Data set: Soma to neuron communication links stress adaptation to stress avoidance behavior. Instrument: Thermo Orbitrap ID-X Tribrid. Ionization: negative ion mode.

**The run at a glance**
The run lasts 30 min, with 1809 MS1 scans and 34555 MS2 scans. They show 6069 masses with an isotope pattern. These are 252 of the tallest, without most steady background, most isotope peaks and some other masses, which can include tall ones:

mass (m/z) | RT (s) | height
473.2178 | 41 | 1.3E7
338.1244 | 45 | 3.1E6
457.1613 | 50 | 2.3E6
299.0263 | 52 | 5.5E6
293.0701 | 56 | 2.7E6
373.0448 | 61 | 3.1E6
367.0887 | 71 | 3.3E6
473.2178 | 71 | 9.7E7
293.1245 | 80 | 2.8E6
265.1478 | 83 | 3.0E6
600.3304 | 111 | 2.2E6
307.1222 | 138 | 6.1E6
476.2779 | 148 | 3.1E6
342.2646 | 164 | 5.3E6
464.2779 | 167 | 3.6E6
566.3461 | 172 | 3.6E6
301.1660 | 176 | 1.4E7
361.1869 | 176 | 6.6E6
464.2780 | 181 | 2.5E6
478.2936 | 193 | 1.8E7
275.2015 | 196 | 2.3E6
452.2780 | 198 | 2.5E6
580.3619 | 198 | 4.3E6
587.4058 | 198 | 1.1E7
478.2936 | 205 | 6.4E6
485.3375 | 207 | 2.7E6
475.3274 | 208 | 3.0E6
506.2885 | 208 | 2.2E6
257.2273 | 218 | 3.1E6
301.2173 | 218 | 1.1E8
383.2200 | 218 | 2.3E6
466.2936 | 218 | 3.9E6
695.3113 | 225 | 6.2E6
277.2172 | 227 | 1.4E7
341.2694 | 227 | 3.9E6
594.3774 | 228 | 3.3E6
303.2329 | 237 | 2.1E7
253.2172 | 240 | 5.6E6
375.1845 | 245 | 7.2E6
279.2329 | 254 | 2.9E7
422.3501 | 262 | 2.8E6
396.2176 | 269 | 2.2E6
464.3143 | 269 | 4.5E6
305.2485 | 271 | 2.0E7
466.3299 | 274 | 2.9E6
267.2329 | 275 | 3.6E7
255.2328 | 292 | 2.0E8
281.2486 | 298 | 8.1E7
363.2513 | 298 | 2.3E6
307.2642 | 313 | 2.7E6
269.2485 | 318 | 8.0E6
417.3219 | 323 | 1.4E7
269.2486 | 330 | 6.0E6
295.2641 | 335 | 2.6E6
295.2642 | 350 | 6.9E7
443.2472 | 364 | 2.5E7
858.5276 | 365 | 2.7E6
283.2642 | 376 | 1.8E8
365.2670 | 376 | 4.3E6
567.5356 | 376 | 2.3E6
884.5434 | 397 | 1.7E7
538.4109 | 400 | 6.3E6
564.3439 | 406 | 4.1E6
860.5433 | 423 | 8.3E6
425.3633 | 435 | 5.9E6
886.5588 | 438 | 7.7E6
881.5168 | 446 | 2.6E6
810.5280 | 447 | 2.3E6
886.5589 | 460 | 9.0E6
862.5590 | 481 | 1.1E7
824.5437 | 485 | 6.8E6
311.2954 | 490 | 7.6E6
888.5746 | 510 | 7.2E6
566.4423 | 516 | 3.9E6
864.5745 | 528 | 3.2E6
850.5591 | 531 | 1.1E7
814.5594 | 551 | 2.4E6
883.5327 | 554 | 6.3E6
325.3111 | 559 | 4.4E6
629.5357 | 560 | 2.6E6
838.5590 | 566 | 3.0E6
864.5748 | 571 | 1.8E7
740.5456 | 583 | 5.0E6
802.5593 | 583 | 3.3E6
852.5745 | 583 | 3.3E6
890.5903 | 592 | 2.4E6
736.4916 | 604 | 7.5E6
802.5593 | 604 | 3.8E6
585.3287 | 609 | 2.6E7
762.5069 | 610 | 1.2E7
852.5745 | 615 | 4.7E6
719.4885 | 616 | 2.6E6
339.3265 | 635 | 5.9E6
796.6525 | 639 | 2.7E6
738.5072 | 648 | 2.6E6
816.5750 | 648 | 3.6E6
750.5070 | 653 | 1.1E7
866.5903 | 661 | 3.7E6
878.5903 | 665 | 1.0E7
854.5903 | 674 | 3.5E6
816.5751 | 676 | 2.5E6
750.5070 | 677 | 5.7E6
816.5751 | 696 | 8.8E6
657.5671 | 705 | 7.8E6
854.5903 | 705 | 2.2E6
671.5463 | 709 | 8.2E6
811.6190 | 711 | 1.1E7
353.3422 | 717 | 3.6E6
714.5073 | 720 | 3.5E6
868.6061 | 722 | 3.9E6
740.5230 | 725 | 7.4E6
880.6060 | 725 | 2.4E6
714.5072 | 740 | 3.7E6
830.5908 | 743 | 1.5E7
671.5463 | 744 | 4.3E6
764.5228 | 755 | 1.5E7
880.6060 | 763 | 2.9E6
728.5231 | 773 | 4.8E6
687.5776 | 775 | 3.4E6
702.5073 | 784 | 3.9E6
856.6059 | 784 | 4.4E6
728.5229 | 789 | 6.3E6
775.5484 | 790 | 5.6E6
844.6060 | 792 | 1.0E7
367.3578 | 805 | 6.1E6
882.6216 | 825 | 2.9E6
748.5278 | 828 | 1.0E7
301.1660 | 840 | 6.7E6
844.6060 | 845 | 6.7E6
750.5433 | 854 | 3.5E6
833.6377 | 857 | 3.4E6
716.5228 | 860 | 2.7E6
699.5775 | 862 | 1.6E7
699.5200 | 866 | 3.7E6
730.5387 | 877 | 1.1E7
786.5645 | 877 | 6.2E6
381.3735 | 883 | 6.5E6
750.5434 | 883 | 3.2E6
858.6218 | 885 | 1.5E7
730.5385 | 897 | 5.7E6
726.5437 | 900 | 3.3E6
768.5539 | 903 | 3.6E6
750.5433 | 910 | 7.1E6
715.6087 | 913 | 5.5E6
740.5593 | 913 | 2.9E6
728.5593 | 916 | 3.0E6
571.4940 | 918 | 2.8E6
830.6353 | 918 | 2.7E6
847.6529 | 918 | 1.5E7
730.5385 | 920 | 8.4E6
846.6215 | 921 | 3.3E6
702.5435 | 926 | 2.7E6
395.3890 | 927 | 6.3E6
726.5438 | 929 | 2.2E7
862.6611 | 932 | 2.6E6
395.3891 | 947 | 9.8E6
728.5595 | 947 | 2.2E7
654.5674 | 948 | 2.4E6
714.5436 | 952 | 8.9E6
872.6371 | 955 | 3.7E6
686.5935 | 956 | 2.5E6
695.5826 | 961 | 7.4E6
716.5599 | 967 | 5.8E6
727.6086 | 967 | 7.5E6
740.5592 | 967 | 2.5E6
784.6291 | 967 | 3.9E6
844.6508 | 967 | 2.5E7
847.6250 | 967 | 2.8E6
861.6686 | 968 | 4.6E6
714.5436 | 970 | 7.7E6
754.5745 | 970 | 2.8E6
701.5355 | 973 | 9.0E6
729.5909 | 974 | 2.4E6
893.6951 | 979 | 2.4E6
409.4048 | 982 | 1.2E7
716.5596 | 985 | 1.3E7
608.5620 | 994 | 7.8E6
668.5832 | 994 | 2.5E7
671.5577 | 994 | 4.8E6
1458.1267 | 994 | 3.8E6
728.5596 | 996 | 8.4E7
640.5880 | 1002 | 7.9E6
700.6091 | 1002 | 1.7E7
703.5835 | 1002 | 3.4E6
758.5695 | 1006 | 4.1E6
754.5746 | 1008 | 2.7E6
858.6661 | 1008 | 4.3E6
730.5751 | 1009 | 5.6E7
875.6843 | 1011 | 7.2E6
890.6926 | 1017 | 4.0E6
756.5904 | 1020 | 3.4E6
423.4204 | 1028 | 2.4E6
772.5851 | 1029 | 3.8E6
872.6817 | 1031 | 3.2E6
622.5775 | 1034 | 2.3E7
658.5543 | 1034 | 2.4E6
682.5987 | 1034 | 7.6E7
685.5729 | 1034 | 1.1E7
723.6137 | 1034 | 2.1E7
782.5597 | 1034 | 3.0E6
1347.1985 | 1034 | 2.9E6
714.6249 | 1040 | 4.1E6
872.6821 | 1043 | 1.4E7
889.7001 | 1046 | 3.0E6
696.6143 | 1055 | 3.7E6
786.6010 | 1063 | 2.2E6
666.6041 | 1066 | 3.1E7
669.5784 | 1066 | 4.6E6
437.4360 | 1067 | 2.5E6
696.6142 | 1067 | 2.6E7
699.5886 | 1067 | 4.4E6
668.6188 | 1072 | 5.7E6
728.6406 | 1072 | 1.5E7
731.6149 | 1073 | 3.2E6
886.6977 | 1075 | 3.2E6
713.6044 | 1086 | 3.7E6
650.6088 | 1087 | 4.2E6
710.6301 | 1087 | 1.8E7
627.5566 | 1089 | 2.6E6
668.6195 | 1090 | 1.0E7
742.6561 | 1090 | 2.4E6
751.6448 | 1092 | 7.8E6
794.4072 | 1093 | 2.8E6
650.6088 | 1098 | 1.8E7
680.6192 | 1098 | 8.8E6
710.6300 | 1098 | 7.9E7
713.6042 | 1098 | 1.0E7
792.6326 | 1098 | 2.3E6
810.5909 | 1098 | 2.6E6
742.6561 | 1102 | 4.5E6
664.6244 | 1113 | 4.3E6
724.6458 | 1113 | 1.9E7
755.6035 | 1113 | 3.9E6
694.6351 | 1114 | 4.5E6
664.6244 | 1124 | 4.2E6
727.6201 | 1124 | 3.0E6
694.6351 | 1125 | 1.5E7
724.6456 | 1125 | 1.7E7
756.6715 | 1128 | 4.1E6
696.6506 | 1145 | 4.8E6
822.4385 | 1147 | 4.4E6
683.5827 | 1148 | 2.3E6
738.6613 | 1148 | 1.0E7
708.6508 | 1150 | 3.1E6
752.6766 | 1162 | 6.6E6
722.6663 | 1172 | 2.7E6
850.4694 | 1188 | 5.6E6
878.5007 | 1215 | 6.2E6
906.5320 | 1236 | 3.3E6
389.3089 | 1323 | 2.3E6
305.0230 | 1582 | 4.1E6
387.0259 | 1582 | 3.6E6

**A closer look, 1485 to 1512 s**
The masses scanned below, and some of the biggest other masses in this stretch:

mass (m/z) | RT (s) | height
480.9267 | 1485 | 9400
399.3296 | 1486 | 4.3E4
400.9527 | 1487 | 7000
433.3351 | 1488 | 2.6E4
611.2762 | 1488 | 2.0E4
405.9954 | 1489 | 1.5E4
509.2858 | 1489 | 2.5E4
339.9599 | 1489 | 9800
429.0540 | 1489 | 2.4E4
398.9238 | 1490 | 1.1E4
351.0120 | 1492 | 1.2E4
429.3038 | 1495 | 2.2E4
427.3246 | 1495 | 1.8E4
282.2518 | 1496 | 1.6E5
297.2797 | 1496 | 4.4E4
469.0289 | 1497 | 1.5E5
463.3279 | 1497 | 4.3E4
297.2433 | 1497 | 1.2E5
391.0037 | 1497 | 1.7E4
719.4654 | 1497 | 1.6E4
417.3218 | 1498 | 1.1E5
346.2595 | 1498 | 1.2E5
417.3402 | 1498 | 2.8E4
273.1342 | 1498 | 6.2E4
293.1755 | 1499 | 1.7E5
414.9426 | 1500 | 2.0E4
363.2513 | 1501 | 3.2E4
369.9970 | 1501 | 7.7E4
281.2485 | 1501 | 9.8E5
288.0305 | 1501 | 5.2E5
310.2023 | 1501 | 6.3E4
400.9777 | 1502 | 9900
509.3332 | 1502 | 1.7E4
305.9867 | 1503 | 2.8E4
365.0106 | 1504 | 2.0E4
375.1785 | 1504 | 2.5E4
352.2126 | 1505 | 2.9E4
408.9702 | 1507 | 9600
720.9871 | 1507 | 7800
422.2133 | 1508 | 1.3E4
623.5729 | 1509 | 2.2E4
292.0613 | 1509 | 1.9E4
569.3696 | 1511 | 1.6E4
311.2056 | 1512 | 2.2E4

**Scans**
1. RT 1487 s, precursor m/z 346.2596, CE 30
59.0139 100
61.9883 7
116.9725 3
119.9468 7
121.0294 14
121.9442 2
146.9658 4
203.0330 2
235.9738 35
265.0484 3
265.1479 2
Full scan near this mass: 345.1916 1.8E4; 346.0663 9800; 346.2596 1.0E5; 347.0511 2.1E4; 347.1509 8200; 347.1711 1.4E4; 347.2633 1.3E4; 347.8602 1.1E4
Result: The ion is C18H36NO5-. Estimated probability 0.98.
Peak assignments:
- 121.0294 C7H5O2-
- 59.0139 C2H3O2-
Chance of each structure for C16H33NO3 [M+CH3COO]-:
- Lauryl diethanolamide, CCCCCCCCCCCC(=O)N(CCO)CCO 0.28
- N-[2-(2-hydroxyethoxy)ethyl]dodecanamide, CCCCCCCCCCCC(=O)NCCOCCO 0.04
- other 0.68

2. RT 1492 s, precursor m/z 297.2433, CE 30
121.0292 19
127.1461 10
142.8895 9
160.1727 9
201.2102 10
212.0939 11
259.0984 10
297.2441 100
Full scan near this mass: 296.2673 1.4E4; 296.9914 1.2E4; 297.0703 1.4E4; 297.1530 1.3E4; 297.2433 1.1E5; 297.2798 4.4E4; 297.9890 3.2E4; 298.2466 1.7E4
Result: Tentative composition C18H33O3-. The spectrum may be mixed.

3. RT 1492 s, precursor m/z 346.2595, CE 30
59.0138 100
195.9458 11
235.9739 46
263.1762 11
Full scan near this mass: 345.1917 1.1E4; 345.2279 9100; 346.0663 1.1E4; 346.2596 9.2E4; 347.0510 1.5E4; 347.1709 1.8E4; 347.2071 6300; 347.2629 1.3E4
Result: The ion is C18H36NO5-. Estimated probability 0.95.
Peak assignments:
- 59.0138 C2H3O2-

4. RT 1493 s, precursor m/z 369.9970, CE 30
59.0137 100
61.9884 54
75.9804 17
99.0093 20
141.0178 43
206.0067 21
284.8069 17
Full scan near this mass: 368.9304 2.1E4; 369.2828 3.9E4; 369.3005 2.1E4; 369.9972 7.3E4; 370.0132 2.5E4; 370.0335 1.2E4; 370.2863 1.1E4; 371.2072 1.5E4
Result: Probably not a sample metabolite as such: magnesium adduct ion, MgC16H9NO6Cl-. Estimated probability 0.51. The spectrum may be mixed.

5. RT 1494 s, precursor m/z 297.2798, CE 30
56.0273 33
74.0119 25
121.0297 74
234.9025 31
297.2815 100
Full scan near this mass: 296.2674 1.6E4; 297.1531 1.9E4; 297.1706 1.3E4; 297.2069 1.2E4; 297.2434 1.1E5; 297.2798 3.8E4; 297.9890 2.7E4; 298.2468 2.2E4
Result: Tentative composition C19H37O2-. A better scan would help confirm this. The spectrum may be mixed.

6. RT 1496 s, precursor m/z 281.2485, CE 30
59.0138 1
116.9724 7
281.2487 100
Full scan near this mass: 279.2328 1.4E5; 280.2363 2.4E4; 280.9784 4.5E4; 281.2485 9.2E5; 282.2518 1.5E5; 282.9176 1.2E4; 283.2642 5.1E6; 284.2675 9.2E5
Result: Tentative composition C18H33O2-.

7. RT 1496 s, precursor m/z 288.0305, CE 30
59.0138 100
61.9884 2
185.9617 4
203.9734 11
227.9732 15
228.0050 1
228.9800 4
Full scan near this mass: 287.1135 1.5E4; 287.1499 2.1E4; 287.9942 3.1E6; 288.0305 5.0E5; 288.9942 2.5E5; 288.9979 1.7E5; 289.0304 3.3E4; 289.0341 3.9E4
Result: Tentative formulas, best first: C7H15NO7PS- 0.22. The spectrum may be mixed.

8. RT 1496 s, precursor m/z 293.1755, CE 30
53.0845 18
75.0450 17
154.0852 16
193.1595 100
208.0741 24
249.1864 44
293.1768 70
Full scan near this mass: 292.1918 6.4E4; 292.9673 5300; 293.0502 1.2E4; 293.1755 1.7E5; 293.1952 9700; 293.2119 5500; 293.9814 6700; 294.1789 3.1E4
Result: The ion is C17H25O4-. Estimated probability 0.99.
Peak assignments:
- 293.1768 C17H25O4- precursor
- 249.1864 C16H25O2- (CO2 lost)
- 208.0741 C11H12O4-•
- 193.1595 C13H21O- (C4H4O3 lost)
- 75.0450 C3H7O2-

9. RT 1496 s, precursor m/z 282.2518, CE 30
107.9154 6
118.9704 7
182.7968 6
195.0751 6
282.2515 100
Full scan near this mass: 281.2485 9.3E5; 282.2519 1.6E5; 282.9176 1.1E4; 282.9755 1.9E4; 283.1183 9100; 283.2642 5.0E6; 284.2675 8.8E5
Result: Tentative composition C18H33O2-. What was isolated is the M+1 isotope of that ion.

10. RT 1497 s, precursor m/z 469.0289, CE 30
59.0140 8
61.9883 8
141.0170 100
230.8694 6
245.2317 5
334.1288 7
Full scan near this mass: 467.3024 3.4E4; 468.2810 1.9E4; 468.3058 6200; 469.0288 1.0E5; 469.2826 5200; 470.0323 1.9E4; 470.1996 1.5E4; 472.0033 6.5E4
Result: Probably not a sample metabolite as such: salt cluster ion, C12H18O12Na5-. A better scan would help confirm this. Estimated probability 0.90.

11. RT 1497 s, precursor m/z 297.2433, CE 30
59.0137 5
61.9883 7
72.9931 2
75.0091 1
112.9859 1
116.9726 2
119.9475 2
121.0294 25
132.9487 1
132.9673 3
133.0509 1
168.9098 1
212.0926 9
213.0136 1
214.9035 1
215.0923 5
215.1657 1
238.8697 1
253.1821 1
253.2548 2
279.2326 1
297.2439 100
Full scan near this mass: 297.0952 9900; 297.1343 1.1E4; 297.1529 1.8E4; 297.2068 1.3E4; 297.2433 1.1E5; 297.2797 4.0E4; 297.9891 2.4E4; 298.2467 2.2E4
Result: The ion is C18H33O3-. The spectrum may be mixed.

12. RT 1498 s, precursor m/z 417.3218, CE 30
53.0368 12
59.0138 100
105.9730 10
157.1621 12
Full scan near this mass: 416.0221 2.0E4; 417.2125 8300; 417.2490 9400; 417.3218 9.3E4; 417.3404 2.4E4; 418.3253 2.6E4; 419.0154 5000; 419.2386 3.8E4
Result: Tentative composition C23H45O6-. Estimated probability 0.89.
Peak assignments:
- 59.0138 C2H3O2-

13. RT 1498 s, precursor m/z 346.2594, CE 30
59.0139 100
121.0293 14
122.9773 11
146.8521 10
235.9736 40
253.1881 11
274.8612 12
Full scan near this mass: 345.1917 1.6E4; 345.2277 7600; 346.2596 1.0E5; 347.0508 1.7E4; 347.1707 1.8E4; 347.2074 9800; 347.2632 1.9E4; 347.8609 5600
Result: The ion is C18H36NO5-. Estimated probability 0.98.
Peak assignments:
- 121.0293 C7H5O2-
- 59.0139 C2H3O2-
Chance of each structure for C16H33NO3 [M+CH3COO]-:
- Lauryl diethanolamide, CCCCCCCCCCCC(=O)N(CCO)CCO 0.28
- N-[2-(2-hydroxyethoxy)ethyl]dodecanamide, CCCCCCCCCCCC(=O)NCCOCCO 0.04
- other 0.68

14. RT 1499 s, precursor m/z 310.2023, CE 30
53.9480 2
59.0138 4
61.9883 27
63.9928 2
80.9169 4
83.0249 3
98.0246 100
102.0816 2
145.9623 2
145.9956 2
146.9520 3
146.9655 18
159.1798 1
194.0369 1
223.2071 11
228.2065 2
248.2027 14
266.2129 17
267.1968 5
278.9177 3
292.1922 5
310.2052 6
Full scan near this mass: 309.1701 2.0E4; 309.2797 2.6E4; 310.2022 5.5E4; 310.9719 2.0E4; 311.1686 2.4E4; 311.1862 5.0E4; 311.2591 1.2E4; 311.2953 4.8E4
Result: Tentative composition C17H28NO4-. Estimated probability 0.86.
Peak assignments:
- 310.2052 C17H28NO4- precursor
- 292.1922 C17H26NO3- (H2O lost)
- 267.1968 C16H27O3- (HNCO lost)
- 266.2129 C16H28NO2- (CO2 lost)
- 248.2027 C16H26NO- (CH2O3 lost)
- 223.2071 C15H27O- (C2HNO3 lost)
- 98.0246 C4H4NO2-

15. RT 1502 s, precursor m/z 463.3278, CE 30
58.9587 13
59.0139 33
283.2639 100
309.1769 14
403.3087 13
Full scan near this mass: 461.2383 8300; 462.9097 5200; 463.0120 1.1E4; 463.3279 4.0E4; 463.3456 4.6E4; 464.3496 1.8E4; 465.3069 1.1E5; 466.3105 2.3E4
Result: The ion is C24H47O8-. Another ion of the same compound would help confirm this. Estimated probability 0.91.
Peak assignments:
- 283.2639 C18H35O2- (C6H12O6 lost)
- 59.0139 C2H3O2-

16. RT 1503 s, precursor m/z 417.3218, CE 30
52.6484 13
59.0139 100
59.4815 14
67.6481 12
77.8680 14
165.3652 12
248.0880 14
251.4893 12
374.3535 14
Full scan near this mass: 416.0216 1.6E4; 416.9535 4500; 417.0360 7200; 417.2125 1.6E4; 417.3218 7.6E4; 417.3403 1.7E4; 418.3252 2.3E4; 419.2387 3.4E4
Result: Tentative composition C23H45O6-. Some main peaks are unassigned, so the spectrum may be mixed.

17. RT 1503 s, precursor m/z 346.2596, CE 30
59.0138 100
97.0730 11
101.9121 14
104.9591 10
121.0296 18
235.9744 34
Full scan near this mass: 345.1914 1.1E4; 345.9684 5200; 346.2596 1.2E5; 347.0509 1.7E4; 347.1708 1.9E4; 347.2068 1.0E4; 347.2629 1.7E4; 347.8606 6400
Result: The ion is C18H36NO5-. Estimated probability 0.98.
Peak assignments:
- 121.0296 C7H5O2-
- 59.0138 C2H3O2-
Chance of each structure for C16H33NO3 [M+CH3COO]-:
- Lauryl diethanolamide, CCCCCCCCCCCC(=O)N(CCO)CCO 0.28
- N-[2-(2-hydroxyethoxy)ethyl]dodecanamide, CCCCCCCCCCCC(=O)NCCOCCO 0.04
- other 0.68

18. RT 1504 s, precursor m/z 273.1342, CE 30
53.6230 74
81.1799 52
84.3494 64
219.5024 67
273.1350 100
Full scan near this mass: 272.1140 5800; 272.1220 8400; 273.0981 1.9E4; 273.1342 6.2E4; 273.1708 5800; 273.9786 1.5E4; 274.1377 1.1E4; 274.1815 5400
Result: Tentative composition C13H21O6-. A better scan would help confirm this. Some main peaks are unassigned, so the spectrum may be mixed.

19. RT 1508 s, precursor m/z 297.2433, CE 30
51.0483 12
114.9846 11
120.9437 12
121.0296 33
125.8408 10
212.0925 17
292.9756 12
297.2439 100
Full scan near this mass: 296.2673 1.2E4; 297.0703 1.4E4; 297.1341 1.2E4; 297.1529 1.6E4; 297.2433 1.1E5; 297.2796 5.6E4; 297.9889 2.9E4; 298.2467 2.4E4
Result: Tentative composition C18H33O3-. The spectrum may be mixed.

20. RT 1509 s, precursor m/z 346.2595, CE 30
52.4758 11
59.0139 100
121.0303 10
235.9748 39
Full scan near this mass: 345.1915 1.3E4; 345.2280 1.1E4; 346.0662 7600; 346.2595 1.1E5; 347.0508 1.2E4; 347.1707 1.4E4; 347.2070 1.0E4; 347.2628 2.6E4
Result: The ion is C18H36NO5-. Estimated probability 0.98.
Peak assignments:
- 121.0303 C7H5O2-
- 59.0139 C2H3O2-
Chance of each structure for C16H33NO3 [M+CH3COO]-:
- Lauryl diethanolamide, CCCCCCCCCCCC(=O)N(CCO)CCO 0.28
- N-[2-(2-hydroxyethoxy)ethyl]dodecanamide, CCCCCCCCCCCC(=O)NCCOCCO 0.04
- other 0.68

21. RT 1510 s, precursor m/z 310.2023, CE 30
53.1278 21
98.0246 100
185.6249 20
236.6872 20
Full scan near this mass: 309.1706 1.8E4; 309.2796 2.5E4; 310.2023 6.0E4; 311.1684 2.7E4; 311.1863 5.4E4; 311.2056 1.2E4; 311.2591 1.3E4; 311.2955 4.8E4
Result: Tentative composition C17H28NO4-. A better scan would help confirm this. Estimated probability 0.90.
Peak assignments:
- 98.0246 C4H4NO2-

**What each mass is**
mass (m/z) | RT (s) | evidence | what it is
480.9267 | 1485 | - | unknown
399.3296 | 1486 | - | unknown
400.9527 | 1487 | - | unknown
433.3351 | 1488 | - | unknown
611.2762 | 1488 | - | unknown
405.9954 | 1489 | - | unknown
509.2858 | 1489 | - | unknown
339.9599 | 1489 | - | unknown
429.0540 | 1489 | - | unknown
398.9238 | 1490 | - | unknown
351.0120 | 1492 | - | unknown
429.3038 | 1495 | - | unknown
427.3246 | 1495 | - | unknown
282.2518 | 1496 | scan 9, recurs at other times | perhaps an isotope peak of C18H33O2- (perhaps background, or a peak's tail)
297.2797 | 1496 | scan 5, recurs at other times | tentatively C19H37O2- (the spectrum may be mixed) (perhaps background, or a peak's tail)
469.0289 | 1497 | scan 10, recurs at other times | probably a salt cluster ion (perhaps background, or a peak's tail)
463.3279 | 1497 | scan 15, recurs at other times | probably C24H47O8- (perhaps background, or a peak's tail)
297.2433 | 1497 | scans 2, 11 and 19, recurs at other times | tentatively C18H33O3- (the spectrum may be mixed) (perhaps background, or a peak's tail)
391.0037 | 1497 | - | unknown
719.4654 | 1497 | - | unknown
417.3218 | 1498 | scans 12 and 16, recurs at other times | tentatively C23H45O6- (perhaps background, or a peak's tail)
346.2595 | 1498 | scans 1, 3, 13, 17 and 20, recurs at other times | C18H36NO5- (perhaps background, or a peak's tail)
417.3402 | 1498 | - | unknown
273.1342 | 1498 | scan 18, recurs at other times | tentatively C13H21O6- (the spectrum may be mixed) (perhaps background, or a peak's tail)
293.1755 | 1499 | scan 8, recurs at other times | C17H25O4- (perhaps background, or a peak's tail)
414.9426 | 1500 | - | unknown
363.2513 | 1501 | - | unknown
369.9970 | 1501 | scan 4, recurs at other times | probably a magnesium adduct ion (perhaps background, or a peak's tail)
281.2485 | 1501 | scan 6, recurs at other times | tentatively C18H33O2- (perhaps background, or a peak's tail)
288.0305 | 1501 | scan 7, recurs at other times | unknown (perhaps background, or a peak's tail)
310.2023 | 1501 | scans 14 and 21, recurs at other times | tentatively C17H28NO4- (perhaps background, or a peak's tail)
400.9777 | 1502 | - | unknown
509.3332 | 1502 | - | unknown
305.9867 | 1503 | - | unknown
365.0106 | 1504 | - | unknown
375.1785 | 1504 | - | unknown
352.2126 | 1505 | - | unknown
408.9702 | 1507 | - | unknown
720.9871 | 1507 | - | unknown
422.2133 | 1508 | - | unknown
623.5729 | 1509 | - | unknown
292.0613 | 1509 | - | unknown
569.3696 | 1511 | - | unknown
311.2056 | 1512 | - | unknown